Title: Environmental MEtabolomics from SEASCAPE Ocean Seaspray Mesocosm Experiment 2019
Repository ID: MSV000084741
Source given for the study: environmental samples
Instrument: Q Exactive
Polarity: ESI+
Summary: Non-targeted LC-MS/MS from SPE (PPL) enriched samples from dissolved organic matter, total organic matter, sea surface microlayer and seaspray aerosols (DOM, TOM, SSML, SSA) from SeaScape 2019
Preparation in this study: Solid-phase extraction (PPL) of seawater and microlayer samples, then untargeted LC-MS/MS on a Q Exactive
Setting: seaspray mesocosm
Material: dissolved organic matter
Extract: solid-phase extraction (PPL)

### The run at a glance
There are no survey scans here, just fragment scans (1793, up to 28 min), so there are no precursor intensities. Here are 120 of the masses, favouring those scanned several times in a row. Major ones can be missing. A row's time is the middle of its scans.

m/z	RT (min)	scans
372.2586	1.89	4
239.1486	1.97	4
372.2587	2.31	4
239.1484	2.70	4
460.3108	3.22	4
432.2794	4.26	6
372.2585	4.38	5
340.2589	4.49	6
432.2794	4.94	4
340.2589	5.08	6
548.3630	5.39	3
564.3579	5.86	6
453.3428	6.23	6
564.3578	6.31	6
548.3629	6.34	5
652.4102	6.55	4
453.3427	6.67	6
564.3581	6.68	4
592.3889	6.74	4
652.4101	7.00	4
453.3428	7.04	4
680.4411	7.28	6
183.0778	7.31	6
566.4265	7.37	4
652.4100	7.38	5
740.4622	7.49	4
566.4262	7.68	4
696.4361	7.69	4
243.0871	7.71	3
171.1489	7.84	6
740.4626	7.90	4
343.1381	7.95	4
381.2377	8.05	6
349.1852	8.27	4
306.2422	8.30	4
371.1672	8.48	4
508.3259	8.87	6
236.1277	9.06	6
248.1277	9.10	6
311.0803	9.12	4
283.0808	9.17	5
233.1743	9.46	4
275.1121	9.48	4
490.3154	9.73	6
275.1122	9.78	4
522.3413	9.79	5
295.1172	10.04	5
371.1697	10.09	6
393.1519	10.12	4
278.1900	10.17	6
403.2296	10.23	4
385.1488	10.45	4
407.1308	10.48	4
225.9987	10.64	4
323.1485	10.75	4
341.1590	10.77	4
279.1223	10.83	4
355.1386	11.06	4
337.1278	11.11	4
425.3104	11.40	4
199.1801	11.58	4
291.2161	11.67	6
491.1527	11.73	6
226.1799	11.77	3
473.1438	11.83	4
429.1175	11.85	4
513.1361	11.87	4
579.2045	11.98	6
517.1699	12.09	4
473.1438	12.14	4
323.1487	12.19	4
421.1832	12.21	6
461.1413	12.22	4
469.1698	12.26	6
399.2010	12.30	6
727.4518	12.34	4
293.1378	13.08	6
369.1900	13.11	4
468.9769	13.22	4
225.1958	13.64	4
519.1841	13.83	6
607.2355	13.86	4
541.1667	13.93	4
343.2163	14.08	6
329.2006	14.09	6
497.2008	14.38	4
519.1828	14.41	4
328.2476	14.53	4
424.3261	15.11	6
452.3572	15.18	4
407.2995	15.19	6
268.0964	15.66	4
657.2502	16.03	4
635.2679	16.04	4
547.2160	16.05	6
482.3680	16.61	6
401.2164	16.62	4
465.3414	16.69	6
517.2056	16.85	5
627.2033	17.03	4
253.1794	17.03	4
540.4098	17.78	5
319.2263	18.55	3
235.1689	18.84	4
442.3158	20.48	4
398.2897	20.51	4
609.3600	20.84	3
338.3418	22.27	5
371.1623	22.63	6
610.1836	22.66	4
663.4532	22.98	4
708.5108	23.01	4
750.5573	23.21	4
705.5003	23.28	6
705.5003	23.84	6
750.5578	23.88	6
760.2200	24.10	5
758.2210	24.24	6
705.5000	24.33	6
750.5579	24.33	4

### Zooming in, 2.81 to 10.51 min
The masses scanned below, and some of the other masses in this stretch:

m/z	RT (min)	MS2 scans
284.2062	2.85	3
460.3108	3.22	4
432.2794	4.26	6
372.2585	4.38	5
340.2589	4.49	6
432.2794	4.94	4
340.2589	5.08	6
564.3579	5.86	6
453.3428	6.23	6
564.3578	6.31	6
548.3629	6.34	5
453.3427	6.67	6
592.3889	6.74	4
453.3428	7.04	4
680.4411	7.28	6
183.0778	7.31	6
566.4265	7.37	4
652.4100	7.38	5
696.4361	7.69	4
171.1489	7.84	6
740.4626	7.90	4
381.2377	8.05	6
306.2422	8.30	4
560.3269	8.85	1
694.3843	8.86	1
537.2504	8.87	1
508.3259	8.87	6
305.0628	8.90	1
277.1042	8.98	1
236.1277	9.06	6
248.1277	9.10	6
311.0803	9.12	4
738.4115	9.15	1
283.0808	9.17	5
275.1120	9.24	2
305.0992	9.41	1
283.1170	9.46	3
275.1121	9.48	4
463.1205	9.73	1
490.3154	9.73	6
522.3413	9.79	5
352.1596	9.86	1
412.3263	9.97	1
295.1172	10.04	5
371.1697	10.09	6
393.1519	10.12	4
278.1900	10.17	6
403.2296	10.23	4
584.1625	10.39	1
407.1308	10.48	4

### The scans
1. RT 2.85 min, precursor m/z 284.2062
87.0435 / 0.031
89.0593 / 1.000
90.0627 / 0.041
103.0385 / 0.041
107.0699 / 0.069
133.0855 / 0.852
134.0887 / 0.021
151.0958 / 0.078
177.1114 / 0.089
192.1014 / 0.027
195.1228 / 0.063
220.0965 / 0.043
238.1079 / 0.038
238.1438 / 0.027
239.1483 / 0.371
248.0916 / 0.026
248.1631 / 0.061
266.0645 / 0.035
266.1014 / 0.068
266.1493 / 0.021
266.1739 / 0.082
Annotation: C12H30NO6+; most likely C12H26O6 as [M+NH4]+. No structure assigned.
Fragment ions:
- 239.1483 C10H23O6+ (loss of C2H7N)
- 195.1228 C8H19O5+ (loss of C4H11NO)
- 151.0958 C6H15O4+
- 133.0855 C6H13O3+
- 107.0699 C4H11O3+
- 103.0385 C4H7O3+
- 89.0593 C4H9O2+
Structure candidates for C12H26O6 [M+NH4]+, most likely first:
- 3,6,9,12,15-Pentaoxaheptadecan-1-ol, CCOCCOCCOCCOCCOCCO, p=0.41
- none of these, p=0.59

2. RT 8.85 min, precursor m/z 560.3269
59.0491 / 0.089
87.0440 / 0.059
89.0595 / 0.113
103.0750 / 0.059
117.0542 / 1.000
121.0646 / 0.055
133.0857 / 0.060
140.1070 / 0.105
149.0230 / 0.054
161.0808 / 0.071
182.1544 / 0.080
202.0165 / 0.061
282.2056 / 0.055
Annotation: C24H50NO13+; most likely C24H46O13 as [M+NH4]+. No structure assigned.
Fragment ions:
- 282.2056 C16H28NO3+
- 182.1544 C11H20NO+
- 161.0808 C7H13O4+
- 149.0230 C8H5O3+
- 133.0857 C6H13O3+
- 121.0646 C8H9O+
- 117.0542 C5H9O3+
- 103.0750 C5H11O2+
- 89.0595 C4H9O2+
- 87.0440 C4H7O2+
- 59.0491 C3H7O+
Structure candidates for C24H46O13 [M+NH4]+, most likely first:
- CCOC(=O)CCOCCOCCOCCOCCOCCOCCOCCOCCOCC(=O)OC, p=0.39
- COC(=O)CCOCCOCCOCCOCCOCCOCCOCCOCCOCCC(=O)OC, p=0.05
- none of these, p=0.56

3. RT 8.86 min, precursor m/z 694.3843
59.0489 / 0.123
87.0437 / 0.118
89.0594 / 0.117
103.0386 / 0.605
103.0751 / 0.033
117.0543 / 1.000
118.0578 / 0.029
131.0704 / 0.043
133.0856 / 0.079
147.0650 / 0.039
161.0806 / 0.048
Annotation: [M+NH4]+ of C29H56O17; best candidate, uncertain: COC(=O)COCCOCCOCCOCCOCCOCCOCCOCCOCCOCCOCCOCCOCC(=O)O. Class: Carboxylic acids and derivatives.
Fragment ions:
- 161.0806 C7H13O4+
- 133.0856 C6H13O3+
- 131.0704 C6H11O3+
- 117.0543 C5H9O3+
- 103.0386 C4H7O3+
- 89.0594 C4H9O2+
- 87.0437 C4H7O2+
- 59.0489 C3H7O+
Structure candidates for C29H56O17 [M+NH4]+, most likely first:
- COC(=O)COCCOCCOCCOCCOCCOCCOCCOCCOCCOCCOCCOCCOCC(=O)O, p=0.62
- none of these, p=0.38

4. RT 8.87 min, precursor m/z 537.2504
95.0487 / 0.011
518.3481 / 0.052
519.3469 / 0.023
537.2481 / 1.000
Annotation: Ion formula probably C22H42NaO13+. Another ion of the same compound would help confirm this.

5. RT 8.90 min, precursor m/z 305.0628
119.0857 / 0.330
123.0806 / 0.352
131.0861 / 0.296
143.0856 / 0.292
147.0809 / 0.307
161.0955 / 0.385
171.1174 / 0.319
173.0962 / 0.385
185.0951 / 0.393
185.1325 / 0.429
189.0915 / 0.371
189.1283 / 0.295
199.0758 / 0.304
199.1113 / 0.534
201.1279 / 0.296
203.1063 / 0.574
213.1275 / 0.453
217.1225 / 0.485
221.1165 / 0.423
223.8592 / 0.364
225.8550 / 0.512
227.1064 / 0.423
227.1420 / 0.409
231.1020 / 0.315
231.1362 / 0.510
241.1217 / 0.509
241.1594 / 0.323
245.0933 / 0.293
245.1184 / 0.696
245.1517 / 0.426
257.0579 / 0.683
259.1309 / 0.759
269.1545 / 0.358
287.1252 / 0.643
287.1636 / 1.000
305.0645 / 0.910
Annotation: Composition C13H14NaO7+; not identified further. Another ion of the same compound would help confirm this.

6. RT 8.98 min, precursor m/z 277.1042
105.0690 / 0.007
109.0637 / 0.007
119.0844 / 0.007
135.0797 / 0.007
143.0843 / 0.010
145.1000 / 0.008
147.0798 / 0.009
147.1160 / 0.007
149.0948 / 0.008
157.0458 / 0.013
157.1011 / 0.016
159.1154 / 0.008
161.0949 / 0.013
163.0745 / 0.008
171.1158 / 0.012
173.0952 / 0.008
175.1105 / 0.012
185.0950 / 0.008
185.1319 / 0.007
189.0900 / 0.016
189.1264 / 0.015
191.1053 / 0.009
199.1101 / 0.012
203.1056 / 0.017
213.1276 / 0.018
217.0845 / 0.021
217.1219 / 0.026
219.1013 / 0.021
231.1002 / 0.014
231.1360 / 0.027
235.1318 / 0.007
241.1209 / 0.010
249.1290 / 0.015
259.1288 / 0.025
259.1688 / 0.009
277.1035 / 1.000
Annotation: Probably not a sample metabolite as such: calcium adduct ion, CaC13H21N2S+.

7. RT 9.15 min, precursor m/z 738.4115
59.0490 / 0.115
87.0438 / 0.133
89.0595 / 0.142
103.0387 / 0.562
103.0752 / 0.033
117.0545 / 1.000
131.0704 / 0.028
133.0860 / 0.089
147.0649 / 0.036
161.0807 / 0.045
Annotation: [M+NH4]+ of C31H60O18; best candidate, uncertain: COC(=O)COCCOCCOCCOCCOCCOCCOCCOCCOCCOCCOCCOCCOCCOCC(=O)O.
Fragment ions:
- 161.0807 C7H13O4+
- 133.0860 C6H13O3+
- 117.0545 C5H9O3+
- 103.0387 C4H7O3+
- 89.0595 C4H9O2+
- 87.0438 C4H7O2+
- 59.0490 C3H7O+
Structure candidates for C31H60O18 [M+NH4]+, most likely first:
- COC(=O)COCCOCCOCCOCCOCCOCCOCCOCCOCCOCCOCCOCCOCCOCC(=O)O, p=0.54
- none of these, p=0.46

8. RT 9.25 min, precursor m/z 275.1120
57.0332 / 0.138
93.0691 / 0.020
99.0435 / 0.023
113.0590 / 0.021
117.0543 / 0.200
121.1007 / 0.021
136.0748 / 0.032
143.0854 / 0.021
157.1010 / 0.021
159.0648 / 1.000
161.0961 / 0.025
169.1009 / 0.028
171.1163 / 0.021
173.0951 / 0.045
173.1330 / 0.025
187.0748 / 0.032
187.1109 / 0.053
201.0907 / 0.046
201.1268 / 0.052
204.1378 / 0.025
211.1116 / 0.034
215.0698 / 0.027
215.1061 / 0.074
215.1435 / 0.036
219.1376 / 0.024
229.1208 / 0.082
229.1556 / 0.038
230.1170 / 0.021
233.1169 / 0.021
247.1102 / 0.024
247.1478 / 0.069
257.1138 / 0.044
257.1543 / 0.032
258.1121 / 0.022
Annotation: Ion formula probably C12H19O7+.
Fragment ions:
- 159.0648 C7H11O4+
- 117.0543 C5H9O3+
- 57.0332 C3H5O+
Structure candidates for C12H18O7 [M+H]+, most likely first:
- 2,3-diacetyloxypropyl 4-oxopentanoate, CC(=O)CCC(=O)OCC(COC(C)=O)OC(C)=O, p=0.09
- CC(=O)CCC(=O)OC(COC(C)=O)COC(C)=O (in silico), p=0.08
- none of these, p=0.83

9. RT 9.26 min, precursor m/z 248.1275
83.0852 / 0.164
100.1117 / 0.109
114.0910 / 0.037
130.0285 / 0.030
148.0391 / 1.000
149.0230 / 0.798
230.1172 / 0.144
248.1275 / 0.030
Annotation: Likely 2-(cyclohexylcarbamoyl)benzoic acid, O=C(O)c1ccccc1C(=O)NC1CCCCC1 (C14H17NO3, [M+H]+).
Fragment ions:
- 248.1275 precursor
- 230.1172 C14H16NO2+ (loss of H2O)
- 149.0230 C8H5O3+ from *C(=O)c1ccccc1C(=O)O
- 148.0391 C8H6NO2+
- 100.1117 C6H14N+ from *NC1CCCCC1
- 83.0852 C6H11+ from *C1CCCCC1
Structure candidates for C14H17NO3 [M+H]+, most likely first:
- 2-(cyclohexylcarbamoyl)benzoic acid, O=C(O)c1ccccc1C(=O)NC1CCCCC1, p=0.76
- none of these, p=0.24

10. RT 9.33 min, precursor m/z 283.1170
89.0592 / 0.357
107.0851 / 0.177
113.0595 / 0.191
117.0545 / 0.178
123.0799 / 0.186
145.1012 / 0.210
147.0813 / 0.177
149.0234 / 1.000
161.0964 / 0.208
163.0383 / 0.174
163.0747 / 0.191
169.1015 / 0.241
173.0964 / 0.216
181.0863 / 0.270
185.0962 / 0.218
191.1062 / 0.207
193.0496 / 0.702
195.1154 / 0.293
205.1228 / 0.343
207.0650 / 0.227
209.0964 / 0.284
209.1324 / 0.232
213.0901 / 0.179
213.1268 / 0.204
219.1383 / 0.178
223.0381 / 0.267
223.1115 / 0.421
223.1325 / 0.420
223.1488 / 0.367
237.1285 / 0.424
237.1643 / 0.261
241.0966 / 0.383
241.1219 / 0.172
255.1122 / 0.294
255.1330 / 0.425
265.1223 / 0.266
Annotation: Probably not a sample metabolite as such: calcium adduct ion, CaC9H22N3O3Na+.

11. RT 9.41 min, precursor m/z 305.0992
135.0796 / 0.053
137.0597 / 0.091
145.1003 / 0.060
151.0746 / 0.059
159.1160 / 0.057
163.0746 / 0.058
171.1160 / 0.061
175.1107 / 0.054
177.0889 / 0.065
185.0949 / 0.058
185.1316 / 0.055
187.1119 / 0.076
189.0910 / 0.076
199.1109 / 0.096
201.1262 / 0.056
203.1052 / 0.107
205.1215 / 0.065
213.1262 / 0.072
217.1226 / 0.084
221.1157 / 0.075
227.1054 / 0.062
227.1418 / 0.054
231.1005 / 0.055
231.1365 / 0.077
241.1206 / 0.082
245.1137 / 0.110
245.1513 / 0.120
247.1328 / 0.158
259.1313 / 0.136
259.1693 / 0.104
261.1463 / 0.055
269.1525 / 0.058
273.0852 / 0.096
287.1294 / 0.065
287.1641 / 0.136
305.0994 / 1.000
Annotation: Ion formula probably C14H18NaO6+. This scan alone may not settle the call.

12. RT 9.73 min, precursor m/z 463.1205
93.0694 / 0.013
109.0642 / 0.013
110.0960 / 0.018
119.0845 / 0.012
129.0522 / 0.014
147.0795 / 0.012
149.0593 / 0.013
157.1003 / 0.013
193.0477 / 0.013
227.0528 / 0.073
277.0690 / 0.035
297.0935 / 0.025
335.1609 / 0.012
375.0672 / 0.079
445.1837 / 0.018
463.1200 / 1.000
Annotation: C20H24NaO11+; most likely C20H24O11 as [M+Na]+. No structure assigned.
Fragment ions:
- 463.1200 precursor
- 375.0672 C16H16NaO9+ (loss of C4H8O2)
- 297.0935 C12H18NaO7+
- 227.0528 C8H12NaO6+
- 157.1003 C12H13+
- 149.0593 C9H9O2+
- 147.0795 C10H11O+
- 129.0522 C4H10NaO3+
- 119.0845 C9H11+
- 109.0642 C7H9O+
- 93.0694 C7H9+

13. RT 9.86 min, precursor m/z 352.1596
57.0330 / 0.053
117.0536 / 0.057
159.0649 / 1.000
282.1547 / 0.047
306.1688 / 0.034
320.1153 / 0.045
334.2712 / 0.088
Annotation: C14H26NO9+; most likely C14H22O9 as [M+NH4]+. No structure assigned.
Fragment ions:
- 282.1547 C11H24NO7+ (loss of C3H2O2)
- 159.0649 C7H11O4+
- 117.0536 C5H9O3+
- 57.0330 C3H5O+
Structure candidates for C14H22O9 [M+NH4]+, most likely first:
- [2-acetyloxy-3-(2,3-diacetyloxypropoxy)propyl] acetate, CC(=O)OCC(COCC(COC(C)=O)OC(C)=O)OC(C)=O, p=0.45
- CC(=O)OCC(COC(C)=O)OC(COC(C)=O)COC(C)=O, p=0.13
- CC(=O)OCC(COC(C)=O)OCC(COC(C)=O)OC(C)=O, p=0.09
- none of these, p=0.33

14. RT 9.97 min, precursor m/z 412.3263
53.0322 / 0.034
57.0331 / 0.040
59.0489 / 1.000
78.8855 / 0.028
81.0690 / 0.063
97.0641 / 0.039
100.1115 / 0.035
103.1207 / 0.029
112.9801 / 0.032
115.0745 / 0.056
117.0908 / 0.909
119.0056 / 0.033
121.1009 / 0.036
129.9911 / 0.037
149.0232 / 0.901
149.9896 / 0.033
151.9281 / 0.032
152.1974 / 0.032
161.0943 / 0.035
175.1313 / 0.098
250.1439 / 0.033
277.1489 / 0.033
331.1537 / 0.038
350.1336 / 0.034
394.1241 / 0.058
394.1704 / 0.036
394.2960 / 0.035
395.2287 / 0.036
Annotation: C20H46NO7+; most likely C20H42O7 as [M+NH4]+. No structure assigned.
Fragment ions:
- 117.0908 C6H13O2+
- 115.0745 C6H11O2+
- 81.0690 C6H9+
- 59.0489 C3H7O+
- 57.0331 C3H5O+

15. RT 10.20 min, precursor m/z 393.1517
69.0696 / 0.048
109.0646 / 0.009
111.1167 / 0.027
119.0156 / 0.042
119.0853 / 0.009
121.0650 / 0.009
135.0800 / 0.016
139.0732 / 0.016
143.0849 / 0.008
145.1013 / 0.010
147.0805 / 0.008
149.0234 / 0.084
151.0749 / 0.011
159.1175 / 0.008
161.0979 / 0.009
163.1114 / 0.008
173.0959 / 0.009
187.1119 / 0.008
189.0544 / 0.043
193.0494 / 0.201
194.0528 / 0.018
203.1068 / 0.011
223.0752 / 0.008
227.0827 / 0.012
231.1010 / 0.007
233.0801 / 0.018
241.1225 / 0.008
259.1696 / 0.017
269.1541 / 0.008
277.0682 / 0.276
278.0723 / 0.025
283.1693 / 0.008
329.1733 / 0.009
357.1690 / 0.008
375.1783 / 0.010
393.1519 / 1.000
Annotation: Ion formula probably C18H26NaO8+.
Fragment ions:
- 393.1519 precursor
- 277.0682 C12H14NaO6+
- 233.0801 C13H13O4+
- 203.1068 C13H15O2+
- 193.0494 C10H9O4+
- 189.0544 C11H9O3+
- 149.0234 C8H5O3+
- 139.0732 C6H12NaO2+
- 135.0800 C9H11O+
- 111.1167 C8H15+
- 69.0696 C5H9+

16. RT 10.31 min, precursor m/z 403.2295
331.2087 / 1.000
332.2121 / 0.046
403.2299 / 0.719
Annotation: C18H36NaO8+; most likely C18H36O8 as [M+Na]+. No structure assigned.
Fragment ions:
- 403.2299 precursor
- 331.2087 C15H32NaO6+ (loss of C3H4O2)

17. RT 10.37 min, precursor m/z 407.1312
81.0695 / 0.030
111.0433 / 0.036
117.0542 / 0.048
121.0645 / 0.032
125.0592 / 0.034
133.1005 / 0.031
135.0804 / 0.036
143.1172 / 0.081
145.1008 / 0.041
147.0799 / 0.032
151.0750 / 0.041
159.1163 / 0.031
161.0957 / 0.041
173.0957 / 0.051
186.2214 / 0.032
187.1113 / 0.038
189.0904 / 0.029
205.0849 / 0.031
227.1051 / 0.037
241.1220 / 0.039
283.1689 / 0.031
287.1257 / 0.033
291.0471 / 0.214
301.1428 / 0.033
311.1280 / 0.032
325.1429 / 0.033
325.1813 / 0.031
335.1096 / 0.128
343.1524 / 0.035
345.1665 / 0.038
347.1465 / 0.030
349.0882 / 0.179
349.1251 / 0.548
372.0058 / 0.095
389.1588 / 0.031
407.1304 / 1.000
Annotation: Ion formula probably C18H24NaO9+. This scan alone may not settle the call.
Fragment ions:
- 407.1304 precursor
- 349.1251 C16H22NaO7+ (loss of C2H2O2)
- 349.0882 C15H18NaO8+ (loss of C3H6O)
- 335.1096 C15H20NaO7+ (loss of C3H4O2)
- 291.0471 C12H12NaO7+
- 287.1257 C15H20NaO4+
- 241.1220 C16H17O2+
- 205.0849 C12H13O3+
- 189.0904 C12H13O2+
- 187.1113 C13H15O+
- 173.0957 C12H13O+
- 161.0957 C11H13O+
- 159.1163 C12H15+
- 151.0750 C9H11O2+
- 147.0799 C10H11O+
- 145.1008 C11H13+
- 135.0804 C9H11O+
- 133.1005 C10H13+
- 125.0592 C7H9O2+
- 121.0645 C8H9O+
- 117.0542 C5H9O3+
- 111.0433 C6H7O2+
- 81.0695 C6H9+

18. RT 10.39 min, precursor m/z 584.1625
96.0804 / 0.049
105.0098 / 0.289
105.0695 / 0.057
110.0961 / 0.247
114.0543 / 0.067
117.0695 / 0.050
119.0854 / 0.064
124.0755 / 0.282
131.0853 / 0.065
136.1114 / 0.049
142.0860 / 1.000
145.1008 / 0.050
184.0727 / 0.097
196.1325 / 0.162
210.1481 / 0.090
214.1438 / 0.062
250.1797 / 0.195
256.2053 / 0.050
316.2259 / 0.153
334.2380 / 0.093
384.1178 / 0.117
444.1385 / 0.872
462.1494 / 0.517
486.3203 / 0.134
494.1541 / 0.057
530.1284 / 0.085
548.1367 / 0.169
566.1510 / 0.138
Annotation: Losses from the precursor: H2O to 566.1510. By mass alone: 145.1008 C11H13+, 142.0860 C7H12NO2+, 131.0853 C10H11+, 124.0755 C7H10NO+, 119.0854 C9H11+, 114.0543 C5H8NO2+, 110.0961 C7H12N+, 105.0695 C8H9+.

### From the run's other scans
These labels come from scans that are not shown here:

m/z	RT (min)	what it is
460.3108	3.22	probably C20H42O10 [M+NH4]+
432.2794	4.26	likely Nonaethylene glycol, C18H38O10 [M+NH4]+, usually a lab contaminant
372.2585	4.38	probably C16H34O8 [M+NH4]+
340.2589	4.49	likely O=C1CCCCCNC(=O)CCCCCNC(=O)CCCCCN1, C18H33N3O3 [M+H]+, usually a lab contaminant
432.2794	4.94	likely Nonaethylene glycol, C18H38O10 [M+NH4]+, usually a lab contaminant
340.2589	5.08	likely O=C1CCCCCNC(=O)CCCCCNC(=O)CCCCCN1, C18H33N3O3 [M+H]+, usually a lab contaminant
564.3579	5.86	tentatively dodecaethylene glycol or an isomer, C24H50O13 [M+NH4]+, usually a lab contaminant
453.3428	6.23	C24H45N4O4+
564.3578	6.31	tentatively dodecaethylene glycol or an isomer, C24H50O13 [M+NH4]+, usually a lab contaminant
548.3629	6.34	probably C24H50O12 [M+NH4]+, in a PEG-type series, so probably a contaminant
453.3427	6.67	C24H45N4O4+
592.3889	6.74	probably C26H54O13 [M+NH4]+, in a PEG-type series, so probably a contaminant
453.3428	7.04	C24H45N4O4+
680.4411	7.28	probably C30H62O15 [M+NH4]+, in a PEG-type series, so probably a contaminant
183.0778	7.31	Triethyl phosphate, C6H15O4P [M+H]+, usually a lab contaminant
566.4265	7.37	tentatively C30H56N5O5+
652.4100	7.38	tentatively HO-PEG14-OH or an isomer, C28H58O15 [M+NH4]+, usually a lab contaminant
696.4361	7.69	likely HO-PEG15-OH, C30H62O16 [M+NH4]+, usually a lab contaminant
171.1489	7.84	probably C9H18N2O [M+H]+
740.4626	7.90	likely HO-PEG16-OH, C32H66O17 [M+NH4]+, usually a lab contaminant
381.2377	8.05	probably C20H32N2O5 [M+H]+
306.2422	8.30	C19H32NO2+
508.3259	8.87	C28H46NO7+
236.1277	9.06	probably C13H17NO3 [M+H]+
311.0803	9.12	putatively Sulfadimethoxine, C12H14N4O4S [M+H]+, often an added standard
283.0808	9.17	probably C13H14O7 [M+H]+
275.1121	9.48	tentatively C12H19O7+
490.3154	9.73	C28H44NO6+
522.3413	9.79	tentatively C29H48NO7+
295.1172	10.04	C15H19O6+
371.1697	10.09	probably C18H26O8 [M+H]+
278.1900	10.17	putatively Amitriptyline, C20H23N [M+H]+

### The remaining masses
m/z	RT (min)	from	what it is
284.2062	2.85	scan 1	probably C12H26O6 [M+NH4]+
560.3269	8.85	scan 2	probably C24H46O13 [M+NH4]+
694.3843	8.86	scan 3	tentatively COC(=O)COCCOCCOCCOCCOCCOCCOCCOCCOCCOCCOCCOCCOCC(=O)O, C29H56O17 [M+NH4]+, usually a lab contaminant
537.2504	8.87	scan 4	tentatively C22H42NaO13+
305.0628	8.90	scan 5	probably C13H14NaO7+
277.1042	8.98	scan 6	probably a calcium adduct ion
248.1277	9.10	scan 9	likely 2-(cyclohexylcarbamoyl)benzoic acid, C14H17NO3 [M+H]+
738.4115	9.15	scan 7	tentatively COC(=O)COCCOCCOCCOCCOCCOCCOCCOCCOCCOCCOCCOCCOCCOCC(=O)O, C31H60O18 [M+NH4]+, usually a lab contaminant
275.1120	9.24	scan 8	tentatively C12H19O7+
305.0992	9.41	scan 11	tentatively C14H18NaO6+
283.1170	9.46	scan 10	probably a calcium adduct ion
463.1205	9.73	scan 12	probably C20H24O11 [M+Na]+
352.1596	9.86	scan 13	probably C14H22O9 [M+NH4]+
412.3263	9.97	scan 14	probably C20H42O7 [M+NH4]+
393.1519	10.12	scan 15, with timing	probably [M+Na]+ of the molecule that gives 371.1697 (C18H26O8)
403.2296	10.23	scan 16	probably C18H36O8 [M+Na]+
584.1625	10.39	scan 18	unknown
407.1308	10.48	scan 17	tentatively C18H24NaO9+

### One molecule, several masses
- At 10.09 min, 2 masses probably come from one molecule, C18H26O8: 371.1697 [M+H]+ and 393.1519 [M+Na]+.